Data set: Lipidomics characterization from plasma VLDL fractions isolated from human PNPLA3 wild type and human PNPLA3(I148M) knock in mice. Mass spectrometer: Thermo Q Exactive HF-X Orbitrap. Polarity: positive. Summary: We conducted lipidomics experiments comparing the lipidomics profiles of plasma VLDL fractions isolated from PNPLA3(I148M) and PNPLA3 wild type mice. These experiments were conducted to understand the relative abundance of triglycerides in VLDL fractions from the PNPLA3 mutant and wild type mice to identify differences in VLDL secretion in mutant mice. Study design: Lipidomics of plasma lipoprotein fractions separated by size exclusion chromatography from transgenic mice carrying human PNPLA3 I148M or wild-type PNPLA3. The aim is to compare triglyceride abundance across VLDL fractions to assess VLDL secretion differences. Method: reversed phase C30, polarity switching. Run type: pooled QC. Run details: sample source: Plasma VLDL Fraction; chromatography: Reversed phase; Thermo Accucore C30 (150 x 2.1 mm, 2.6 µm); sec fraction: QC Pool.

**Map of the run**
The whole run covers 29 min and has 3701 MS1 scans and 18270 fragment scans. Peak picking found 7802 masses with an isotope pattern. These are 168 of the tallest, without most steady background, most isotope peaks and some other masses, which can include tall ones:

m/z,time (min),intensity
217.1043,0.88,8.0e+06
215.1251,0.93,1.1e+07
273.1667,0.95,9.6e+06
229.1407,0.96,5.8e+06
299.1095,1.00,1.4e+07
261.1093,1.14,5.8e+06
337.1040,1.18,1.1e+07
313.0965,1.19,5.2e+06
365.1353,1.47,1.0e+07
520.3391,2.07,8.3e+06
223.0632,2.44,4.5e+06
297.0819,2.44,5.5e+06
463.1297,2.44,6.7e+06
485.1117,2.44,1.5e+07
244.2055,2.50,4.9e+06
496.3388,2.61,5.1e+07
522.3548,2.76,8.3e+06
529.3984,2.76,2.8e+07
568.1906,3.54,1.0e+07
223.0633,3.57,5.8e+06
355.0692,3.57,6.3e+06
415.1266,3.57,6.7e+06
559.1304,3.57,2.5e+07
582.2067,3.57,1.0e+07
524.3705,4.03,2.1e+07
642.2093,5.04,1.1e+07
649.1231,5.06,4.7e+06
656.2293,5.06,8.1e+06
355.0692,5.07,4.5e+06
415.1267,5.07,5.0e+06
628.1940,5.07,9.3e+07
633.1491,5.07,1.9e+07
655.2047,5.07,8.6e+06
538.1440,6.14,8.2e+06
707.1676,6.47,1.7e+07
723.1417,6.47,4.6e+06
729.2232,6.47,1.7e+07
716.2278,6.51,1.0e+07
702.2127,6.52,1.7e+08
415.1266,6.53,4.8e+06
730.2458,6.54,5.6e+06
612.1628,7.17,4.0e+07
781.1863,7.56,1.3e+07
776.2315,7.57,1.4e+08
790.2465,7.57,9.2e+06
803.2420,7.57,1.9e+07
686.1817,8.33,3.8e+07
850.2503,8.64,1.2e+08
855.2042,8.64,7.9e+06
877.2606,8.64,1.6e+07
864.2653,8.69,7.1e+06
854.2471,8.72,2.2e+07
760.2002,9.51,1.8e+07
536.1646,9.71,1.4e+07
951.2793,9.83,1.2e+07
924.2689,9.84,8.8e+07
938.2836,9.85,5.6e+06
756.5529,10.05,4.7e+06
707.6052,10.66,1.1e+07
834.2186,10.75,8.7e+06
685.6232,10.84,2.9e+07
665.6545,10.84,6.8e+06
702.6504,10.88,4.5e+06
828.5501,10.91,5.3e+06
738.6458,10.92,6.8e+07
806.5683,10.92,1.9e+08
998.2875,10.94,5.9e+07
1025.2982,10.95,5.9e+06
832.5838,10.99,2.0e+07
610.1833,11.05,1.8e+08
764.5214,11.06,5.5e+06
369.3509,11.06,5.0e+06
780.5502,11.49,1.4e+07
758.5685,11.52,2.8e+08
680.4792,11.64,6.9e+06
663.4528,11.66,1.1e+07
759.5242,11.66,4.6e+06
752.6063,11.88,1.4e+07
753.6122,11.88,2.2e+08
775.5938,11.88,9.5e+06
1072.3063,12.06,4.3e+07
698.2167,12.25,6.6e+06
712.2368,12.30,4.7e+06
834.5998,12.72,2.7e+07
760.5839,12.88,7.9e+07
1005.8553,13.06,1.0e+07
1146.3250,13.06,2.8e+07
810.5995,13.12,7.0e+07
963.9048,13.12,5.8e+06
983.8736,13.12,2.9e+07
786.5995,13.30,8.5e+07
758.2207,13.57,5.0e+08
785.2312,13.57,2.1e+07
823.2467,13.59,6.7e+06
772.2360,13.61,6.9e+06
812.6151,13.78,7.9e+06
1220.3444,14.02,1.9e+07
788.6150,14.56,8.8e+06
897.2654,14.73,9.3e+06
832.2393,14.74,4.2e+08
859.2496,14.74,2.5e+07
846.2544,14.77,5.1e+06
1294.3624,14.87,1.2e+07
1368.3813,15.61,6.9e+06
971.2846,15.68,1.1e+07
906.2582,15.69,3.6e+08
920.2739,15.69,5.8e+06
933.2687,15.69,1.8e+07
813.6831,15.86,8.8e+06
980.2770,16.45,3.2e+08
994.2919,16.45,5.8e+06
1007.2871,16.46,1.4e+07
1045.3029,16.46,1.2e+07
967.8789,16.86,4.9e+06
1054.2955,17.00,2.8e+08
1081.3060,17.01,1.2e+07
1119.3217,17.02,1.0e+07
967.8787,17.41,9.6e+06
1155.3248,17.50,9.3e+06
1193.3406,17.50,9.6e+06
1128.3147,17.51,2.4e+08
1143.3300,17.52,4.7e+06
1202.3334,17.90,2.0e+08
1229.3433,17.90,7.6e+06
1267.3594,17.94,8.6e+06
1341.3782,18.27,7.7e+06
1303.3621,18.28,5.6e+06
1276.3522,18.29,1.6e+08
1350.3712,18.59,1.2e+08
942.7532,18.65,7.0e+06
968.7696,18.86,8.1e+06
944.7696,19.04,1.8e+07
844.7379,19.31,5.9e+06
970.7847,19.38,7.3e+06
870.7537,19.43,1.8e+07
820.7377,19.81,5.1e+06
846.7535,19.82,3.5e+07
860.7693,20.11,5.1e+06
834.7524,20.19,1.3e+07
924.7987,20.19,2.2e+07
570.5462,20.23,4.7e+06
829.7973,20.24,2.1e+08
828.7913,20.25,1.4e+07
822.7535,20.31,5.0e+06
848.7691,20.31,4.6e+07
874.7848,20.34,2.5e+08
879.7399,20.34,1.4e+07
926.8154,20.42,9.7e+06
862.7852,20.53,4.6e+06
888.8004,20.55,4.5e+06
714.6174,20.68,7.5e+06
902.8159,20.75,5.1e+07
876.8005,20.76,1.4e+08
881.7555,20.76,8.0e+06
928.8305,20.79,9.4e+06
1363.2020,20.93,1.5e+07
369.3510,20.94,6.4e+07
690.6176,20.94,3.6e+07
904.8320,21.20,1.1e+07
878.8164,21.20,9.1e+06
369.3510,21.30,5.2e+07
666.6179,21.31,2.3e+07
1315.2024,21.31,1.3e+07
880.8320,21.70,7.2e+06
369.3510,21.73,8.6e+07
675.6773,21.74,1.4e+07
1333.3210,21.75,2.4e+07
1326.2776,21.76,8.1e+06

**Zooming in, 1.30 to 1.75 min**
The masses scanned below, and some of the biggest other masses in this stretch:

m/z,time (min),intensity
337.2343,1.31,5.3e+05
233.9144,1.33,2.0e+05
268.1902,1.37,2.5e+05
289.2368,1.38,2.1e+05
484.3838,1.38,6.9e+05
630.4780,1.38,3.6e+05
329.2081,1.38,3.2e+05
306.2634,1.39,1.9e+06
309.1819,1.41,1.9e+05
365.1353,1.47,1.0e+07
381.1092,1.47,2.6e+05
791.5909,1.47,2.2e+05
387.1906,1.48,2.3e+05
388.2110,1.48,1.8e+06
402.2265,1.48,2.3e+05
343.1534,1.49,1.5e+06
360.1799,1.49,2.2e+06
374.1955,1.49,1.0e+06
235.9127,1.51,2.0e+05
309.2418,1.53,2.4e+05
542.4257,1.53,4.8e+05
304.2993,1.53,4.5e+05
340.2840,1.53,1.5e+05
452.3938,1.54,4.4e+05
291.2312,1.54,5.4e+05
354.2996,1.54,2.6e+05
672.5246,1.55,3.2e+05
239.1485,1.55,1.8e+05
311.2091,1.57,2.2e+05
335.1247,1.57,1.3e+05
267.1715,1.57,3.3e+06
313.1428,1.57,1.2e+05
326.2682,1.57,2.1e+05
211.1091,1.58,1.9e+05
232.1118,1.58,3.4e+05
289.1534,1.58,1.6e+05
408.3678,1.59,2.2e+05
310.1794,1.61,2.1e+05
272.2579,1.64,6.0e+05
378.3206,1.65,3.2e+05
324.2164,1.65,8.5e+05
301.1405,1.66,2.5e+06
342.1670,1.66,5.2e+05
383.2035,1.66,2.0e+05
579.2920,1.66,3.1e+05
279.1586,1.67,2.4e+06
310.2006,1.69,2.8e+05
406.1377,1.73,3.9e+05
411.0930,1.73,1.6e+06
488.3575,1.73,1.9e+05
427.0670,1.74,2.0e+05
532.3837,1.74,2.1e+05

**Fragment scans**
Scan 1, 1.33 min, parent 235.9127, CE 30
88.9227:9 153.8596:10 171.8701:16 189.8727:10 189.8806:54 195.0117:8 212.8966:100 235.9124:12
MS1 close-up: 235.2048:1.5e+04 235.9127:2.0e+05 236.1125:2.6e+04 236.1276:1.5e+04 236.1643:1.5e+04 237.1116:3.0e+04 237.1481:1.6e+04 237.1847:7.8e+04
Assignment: Likely inorganic or metal-containing ion. (p = 0.80)

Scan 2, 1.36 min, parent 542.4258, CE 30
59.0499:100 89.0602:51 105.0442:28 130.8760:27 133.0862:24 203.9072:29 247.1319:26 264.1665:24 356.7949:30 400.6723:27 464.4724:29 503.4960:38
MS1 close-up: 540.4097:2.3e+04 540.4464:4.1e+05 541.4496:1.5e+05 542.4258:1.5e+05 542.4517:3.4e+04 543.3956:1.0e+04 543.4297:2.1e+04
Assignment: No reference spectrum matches. No confident formula. Fragments with one fitting formula: 133.0862 C6H13O3+, 89.0602 C4H9O2+.

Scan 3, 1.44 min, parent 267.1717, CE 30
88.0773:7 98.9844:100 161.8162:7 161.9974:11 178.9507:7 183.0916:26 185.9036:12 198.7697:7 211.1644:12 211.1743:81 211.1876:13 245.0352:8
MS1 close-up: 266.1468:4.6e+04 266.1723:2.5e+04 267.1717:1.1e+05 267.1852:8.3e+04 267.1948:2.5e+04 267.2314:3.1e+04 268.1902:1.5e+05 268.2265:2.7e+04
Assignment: Ion formula probably C12H28O4P+. The spectrum may be mixed.

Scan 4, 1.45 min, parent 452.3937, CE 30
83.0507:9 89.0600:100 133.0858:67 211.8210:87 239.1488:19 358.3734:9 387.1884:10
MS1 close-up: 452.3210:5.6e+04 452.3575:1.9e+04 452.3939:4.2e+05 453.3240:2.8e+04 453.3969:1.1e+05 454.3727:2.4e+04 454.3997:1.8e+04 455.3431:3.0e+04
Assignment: Ion formula probably C24H54NO6+. (p = 0.55).
Structure candidates for C24H50O6 [M+NH4]+, most likely first:
0.16 CCCCCCCCCCCCCCOCCOCCOCCOCCOCCO
0.84 not listed
Fragment ions:
m/z 239.1488 C10H23O6+

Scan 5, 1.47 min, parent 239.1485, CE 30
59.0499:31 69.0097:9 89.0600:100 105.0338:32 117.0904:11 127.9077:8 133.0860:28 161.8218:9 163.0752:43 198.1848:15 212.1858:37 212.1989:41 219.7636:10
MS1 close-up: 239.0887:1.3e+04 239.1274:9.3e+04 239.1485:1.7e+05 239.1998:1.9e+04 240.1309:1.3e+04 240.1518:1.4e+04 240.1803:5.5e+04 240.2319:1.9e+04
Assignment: [M+H]+ of C10H22O6; a weak lead is pentaethylene glycol, OCCOCCOCCOCCOCCO or something close to it. A better scan would help confirm this. (p = 0.59).
Structure candidates for C10H22O6 [M+H]+, most likely first:
0.43 pentaethylene glycol, OCCOCCOCCOCCOCCO
0.57 not listed
Fragment ions:
m/z 133.0860 C6H13O3+
m/z 117.0904 C6H13O2+
m/z 105.0338 C7H5O+
m/z 89.0600 C4H9O2+
m/z 59.0499 C3H7O+

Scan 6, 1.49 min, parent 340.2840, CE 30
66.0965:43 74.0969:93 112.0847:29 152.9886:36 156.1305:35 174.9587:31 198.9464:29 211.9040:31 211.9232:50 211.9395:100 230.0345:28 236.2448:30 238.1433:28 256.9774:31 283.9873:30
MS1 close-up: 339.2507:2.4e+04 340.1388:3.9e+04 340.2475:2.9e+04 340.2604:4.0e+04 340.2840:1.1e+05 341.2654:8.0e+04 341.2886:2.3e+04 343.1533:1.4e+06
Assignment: Ion formula probably C20H38NO3+. Much of the strong signal is not assigned to this ion. The spectrum may be mixed.

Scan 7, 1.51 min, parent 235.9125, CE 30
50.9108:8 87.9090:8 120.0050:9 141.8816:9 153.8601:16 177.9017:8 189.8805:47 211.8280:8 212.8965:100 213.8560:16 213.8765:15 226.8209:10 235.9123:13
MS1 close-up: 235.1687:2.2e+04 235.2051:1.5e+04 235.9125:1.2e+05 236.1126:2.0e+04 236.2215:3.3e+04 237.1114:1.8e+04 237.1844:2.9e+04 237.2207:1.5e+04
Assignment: Likely inorganic or metal-containing ion. (p = 0.80)

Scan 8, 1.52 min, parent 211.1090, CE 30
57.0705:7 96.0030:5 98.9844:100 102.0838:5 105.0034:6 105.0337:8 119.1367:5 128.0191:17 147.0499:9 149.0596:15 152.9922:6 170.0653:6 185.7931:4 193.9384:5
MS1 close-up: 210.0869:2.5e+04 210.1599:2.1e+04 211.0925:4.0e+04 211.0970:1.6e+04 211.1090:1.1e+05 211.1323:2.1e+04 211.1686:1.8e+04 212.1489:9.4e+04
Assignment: C8H20O4P+; most likely C8H19O4P as [M+H]+. No structure assigned. (p = 0.90) Likely class: Organic phosphoric acids and derivatives. The spectrum may be mixed.
Structure candidates for C8H19O4P [M+H]+, most likely first:
0.44 Di-n-butyl phosphate, CCCCOP(=O)(O)OCCCC
0.07 butyl tert-butyl hydrogen phosphate, CCCCOP(=O)(O)OC(C)(C)C
0.05 butyl 2-methylpropyl hydrogen phosphate, CCCCOP(=O)(O)OCC(C)C
0.04 Octyl dihydrogen phosphate, CCCCCCCCOP(=O)(O)O
0.40 not listed
Fragment ions:
m/z 98.9844 H4O4P+
m/z 57.0705 C4H9+

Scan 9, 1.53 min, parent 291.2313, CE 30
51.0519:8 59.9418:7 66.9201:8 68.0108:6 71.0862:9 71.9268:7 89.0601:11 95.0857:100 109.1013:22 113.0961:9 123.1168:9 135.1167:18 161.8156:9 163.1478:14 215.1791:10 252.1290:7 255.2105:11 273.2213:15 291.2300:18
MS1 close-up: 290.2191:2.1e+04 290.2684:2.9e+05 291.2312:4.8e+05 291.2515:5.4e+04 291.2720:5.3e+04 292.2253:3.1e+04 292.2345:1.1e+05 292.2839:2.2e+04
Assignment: The ion is C19H31O2+. (p = 1.00).
Fragment ions:
m/z 291.2300 C19H31O2+ (precursor)
m/z 273.2213 C19H29O+
m/z 255.2105 C19H27+
m/z 215.1791 C16H23+
m/z 163.1478 C12H19+
m/z 135.1167 C10H15+
m/z 123.1168 C9H15+
m/z 113.0961 C7H13O+
m/z 109.1013 C8H13+
m/z 95.0857 C7H11+
m/z 71.0862 C5H11+

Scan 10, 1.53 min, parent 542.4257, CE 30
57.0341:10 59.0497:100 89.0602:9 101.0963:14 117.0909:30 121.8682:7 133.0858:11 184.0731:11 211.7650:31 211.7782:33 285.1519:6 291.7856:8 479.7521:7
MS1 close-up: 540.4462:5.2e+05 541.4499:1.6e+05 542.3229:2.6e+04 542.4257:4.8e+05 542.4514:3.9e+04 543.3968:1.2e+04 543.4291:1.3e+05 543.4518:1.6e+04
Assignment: Ion formula probably C27H60NO9+. The call may need more than this one scan. (p = 0.73).
Structure candidates for C27H56O9 [M+NH4]+, most likely first:
0.13 CCCOC(C)COC(C)COC(C)COC(C)COC(C)COC(C)COC(C)COC(C)CO
0.10 CC(O)COC(C)COC(C)COC(C)COC(C)COC(C)COC(C)COC(C)COC(C)C (in silico)
0.77 not listed
Fragment ions:
m/z 133.0858 C6H13O3+
m/z 117.0909 C6H13O2+
m/z 101.0963 C6H13O+
m/z 89.0602 C4H9O2+
m/z 59.0497 C3H7O+
m/z 57.0341 C3H5O+

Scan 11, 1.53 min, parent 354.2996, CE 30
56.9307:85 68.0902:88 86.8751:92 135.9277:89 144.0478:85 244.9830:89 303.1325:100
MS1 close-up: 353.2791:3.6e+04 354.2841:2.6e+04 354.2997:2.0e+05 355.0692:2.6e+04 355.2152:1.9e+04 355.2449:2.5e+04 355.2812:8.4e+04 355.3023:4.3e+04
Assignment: Ion formula probably C21H40NO3+. Much of the strong signal is not assigned to this ion.

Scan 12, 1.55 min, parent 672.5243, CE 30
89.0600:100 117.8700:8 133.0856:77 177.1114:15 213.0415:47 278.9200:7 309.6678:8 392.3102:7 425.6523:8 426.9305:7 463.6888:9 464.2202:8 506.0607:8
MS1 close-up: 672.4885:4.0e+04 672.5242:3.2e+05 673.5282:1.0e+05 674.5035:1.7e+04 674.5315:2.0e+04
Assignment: C34H74NO11+; most likely C34H70O11 as [M+NH4]+. No structure assigned. A better scan would help confirm this. (p = 0.86).
Structure candidates for C34H70O11 [M+NH4]+, most likely first:
0.25 CCCCCCCCCCCCCCOCCOCCOCCOCCOCCOCCOCCOCCOCCOCCO
0.05 CCCCCCCCCCCCC(C)OCCOCCOCCOCCOCCOCCOCCOCCOCCOCCO (in silico)
0.70 not listed
Fragment ions:
m/z 177.1114 C8H17O4+
m/z 133.0856 C6H13O3+
m/z 89.0600 C4H9O2+

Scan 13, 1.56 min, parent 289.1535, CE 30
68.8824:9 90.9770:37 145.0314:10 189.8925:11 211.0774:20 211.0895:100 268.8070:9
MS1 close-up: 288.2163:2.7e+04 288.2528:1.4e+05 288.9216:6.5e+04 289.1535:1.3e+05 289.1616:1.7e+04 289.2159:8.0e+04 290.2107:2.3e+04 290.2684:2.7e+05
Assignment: The ion is C12H27NaO4P+. Another ion of the same compound would help confirm this. Much of the strong signal is not assigned to this ion. The spectrum may be mixed.

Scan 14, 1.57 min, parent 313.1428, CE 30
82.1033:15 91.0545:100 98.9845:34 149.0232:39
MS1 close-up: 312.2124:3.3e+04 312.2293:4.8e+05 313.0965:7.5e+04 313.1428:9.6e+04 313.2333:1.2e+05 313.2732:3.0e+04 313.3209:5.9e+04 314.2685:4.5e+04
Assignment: [M+H]+ of C19H20O4; a weak lead is Benzyl butyl phthalate, CCCCOC(=O)c1ccccc1C(=O)OCc1ccccc1 or something close to it. (p = 0.61) The spectrum may be mixed.
Fragment ions:
m/z 149.0232 C8H5O3+
m/z 91.0545 C7H7+

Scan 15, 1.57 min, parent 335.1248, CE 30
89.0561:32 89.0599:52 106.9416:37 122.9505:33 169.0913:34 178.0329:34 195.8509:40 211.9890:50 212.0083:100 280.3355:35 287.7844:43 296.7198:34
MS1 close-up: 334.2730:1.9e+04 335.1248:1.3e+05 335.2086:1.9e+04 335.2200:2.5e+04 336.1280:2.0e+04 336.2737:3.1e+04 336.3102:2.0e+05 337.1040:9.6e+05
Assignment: Elutes with scan 14, and together they fit one molecule, C19H20O4, as [M+H]+ there and [M+Na]+ here. The ion is then C19H20NaO4+.

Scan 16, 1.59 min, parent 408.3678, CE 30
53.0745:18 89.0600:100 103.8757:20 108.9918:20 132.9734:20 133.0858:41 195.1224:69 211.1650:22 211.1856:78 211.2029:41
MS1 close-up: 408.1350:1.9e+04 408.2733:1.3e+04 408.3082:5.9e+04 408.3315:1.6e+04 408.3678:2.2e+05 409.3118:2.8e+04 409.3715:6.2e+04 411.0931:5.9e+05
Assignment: C22H50NO5+; most likely C22H46O5 as [M+NH4]+. No structure assigned.

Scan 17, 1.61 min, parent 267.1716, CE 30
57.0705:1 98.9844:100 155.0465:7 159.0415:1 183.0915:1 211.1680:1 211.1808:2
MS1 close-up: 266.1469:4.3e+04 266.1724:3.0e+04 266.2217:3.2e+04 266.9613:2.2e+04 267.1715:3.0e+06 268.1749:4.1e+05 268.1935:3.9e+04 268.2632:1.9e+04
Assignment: [M+H]+ of C12H27O4P, probably Tributyl phosphate, CCCCOP(=O)(OCCCC)OCCCC. (p = 0.81).
Structure candidates for C12H27O4P [M+H]+, most likely first:
0.81 Tributyl phosphate, CCCCOP(=O)(OCCCC)OCCCC
0.04 Triisobutyl phosphate, CC(C)COP(=O)(OCC(C)C)OCC(C)C
0.15 not listed
Fragment ions:
m/z 155.0465 C4H12O4P+
m/z 98.9844 H4O4P+

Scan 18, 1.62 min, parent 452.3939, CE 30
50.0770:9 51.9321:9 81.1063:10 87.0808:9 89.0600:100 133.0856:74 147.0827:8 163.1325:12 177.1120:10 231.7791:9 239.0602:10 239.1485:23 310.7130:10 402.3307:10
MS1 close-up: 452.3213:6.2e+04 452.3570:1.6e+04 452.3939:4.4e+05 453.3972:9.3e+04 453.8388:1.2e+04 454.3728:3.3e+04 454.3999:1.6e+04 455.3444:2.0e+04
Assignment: C24H54NO6+; most likely C24H50O6 as [M+NH4]+. No structure assigned. (p = 0.93).
Fragment ions:
m/z 239.1485 C10H23O6+
m/z 163.1325 C8H19O3+
m/z 87.0808 C5H11O+

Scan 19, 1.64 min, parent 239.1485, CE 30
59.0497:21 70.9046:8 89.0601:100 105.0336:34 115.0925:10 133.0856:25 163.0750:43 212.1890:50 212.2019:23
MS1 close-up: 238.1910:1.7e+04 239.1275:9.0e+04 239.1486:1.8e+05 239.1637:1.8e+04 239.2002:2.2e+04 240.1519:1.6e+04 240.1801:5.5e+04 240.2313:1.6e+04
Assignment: C10H23O6+; most likely C10H22O6 as [M+H]+. No structure assigned. (p = 0.95).
Fragment ions:
m/z 133.0856 C6H13O3+
m/z 105.0336 C7H5O+
m/z 89.0601 C4H9O2+
m/z 59.0497 C3H7O+

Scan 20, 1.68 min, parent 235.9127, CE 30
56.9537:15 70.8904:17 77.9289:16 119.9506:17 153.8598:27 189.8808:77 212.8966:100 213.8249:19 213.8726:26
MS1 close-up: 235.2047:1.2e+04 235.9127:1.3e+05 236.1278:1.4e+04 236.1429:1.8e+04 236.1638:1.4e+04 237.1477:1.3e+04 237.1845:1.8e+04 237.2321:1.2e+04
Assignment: Likely inorganic or metal-containing ion. (p = 0.80)

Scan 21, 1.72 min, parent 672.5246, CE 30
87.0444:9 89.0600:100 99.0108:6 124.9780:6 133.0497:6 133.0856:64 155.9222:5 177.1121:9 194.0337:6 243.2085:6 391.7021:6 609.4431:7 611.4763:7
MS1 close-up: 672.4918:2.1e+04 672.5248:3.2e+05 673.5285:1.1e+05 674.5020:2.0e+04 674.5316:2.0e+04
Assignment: C34H74NO11+; most likely C34H70O11 as [M+NH4]+. No structure assigned. (p = 0.88). Likely class: Organooxygen compounds.
Structure candidates for C34H70O11 [M+NH4]+, most likely first:
0.28 CCCCCCCCCCCCCCOCCOCCOCCOCCOCCOCCOCCOCCOCCOCCO
0.05 CCCCCCCCCCCCC(C)OCCOCCOCCOCCOCCOCCOCCOCCOCCOCCO (in silico)
0.67 not listed
Fragment ions:
m/z 177.1121 C8H17O4+
m/z 133.0856 C6H13O3+
m/z 133.0497 C5H9O4+
m/z 89.0600 C4H9O2+
m/z 87.0444 C4H7O2+

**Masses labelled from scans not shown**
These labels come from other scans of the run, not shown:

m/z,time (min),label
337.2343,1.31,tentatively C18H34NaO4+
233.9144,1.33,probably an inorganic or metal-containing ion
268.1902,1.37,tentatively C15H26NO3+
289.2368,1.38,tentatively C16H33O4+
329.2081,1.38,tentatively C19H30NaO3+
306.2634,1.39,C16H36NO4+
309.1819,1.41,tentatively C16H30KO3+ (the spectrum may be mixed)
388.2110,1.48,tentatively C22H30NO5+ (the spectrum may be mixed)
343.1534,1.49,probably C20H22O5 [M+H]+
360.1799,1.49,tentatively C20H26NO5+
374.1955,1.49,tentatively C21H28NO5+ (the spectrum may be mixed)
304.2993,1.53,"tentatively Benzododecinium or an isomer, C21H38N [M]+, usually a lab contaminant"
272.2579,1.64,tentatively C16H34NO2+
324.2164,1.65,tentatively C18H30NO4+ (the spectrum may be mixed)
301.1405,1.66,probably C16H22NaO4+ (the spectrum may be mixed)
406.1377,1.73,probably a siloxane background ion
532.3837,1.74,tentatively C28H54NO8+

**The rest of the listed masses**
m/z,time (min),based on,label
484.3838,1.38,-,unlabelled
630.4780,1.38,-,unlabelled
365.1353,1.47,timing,probably [M+Na]+ of the molecule that gives 343.1534 (C20H22O5)
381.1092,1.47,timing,probably [M+K]+ of the molecule that gives 343.1534 (C20H22O5)
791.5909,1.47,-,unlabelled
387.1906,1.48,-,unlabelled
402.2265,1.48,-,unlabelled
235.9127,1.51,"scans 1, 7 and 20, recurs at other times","probably an inorganic or metal-containing ion (perhaps background, or a peak's tail)"
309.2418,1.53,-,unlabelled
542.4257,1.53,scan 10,tentatively C27H60NO9+
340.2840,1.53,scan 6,tentatively C20H38NO3+ (the spectrum may be mixed)
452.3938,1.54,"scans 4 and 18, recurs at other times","probably C24H50O6 [M+NH4]+ (perhaps background, or a peak's tail)"
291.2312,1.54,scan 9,C19H31O2+
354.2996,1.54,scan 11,tentatively C21H40NO3+ (the spectrum may be mixed)
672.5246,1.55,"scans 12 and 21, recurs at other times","probably C34H70O11 [M+NH4]+ (perhaps background, or a peak's tail)"
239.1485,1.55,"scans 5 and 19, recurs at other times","tentatively pentaethylene glycol or an isomer, C10H22O6 [M+H]+, usually a lab contaminant (perhaps background, or a peak's tail)"
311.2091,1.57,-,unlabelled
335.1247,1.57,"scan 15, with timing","probably [M+Na]+ of the molecule that gives 313.1428 (tentatively Benzyl butyl phthalate or an isomer), usually a lab contaminant"
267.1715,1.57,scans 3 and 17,"likely Tributyl phosphate, C12H27O4P [M+H]+, usually a lab contaminant"
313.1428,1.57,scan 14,"tentatively Benzyl butyl phthalate or an isomer, C19H20O4 [M+H]+ (the spectrum may be mixed), usually a lab contaminant"
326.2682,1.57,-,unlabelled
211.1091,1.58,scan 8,probably C8H19O4P [M+H]+ (the spectrum may be mixed)
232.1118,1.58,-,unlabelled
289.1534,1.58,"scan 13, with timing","probably [M+Na]+ of the molecule that gives 267.1715 (likely Tributyl phosphate), usually a lab contaminant"
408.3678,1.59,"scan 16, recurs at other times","probably C22H46O5 [M+NH4]+ (perhaps background, or a peak's tail)"
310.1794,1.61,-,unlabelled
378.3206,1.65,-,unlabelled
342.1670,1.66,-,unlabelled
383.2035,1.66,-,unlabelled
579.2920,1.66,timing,probably [2M+Na]+ of the molecule that gives 301.1405 (C16H22O4)
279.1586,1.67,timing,probably [M+H]+ of the molecule that gives 301.1405 (C16H22O4)
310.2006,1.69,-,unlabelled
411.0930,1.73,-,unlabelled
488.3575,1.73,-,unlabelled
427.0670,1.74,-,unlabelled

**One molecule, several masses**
- At 1.49 min, 3 masses probably come from one molecule, C20H22O5: 343.1534 [M+H]+, 365.1353 [M+Na]+ and 381.1092 [M+K]+.
- At 1.57 min, 2 masses probably come from one molecule, likely Tributyl phosphate (C12H27O4P), usually a lab contaminant: 267.1715 [M+H]+ and 289.1534 [M+Na]+.
- At 1.57 min, 2 masses probably come from one molecule, tentatively Benzyl butyl phthalate or an isomer (C19H20O4), usually a lab contaminant: 313.1428 [M+H]+ and 335.1247 [M+Na]+.
- At 1.66 min, 3 masses probably come from one molecule, C16H22O4: 301.1405 [M+Na]+, 279.1586 [M+H]+ and 579.2920 [2M+Na]+.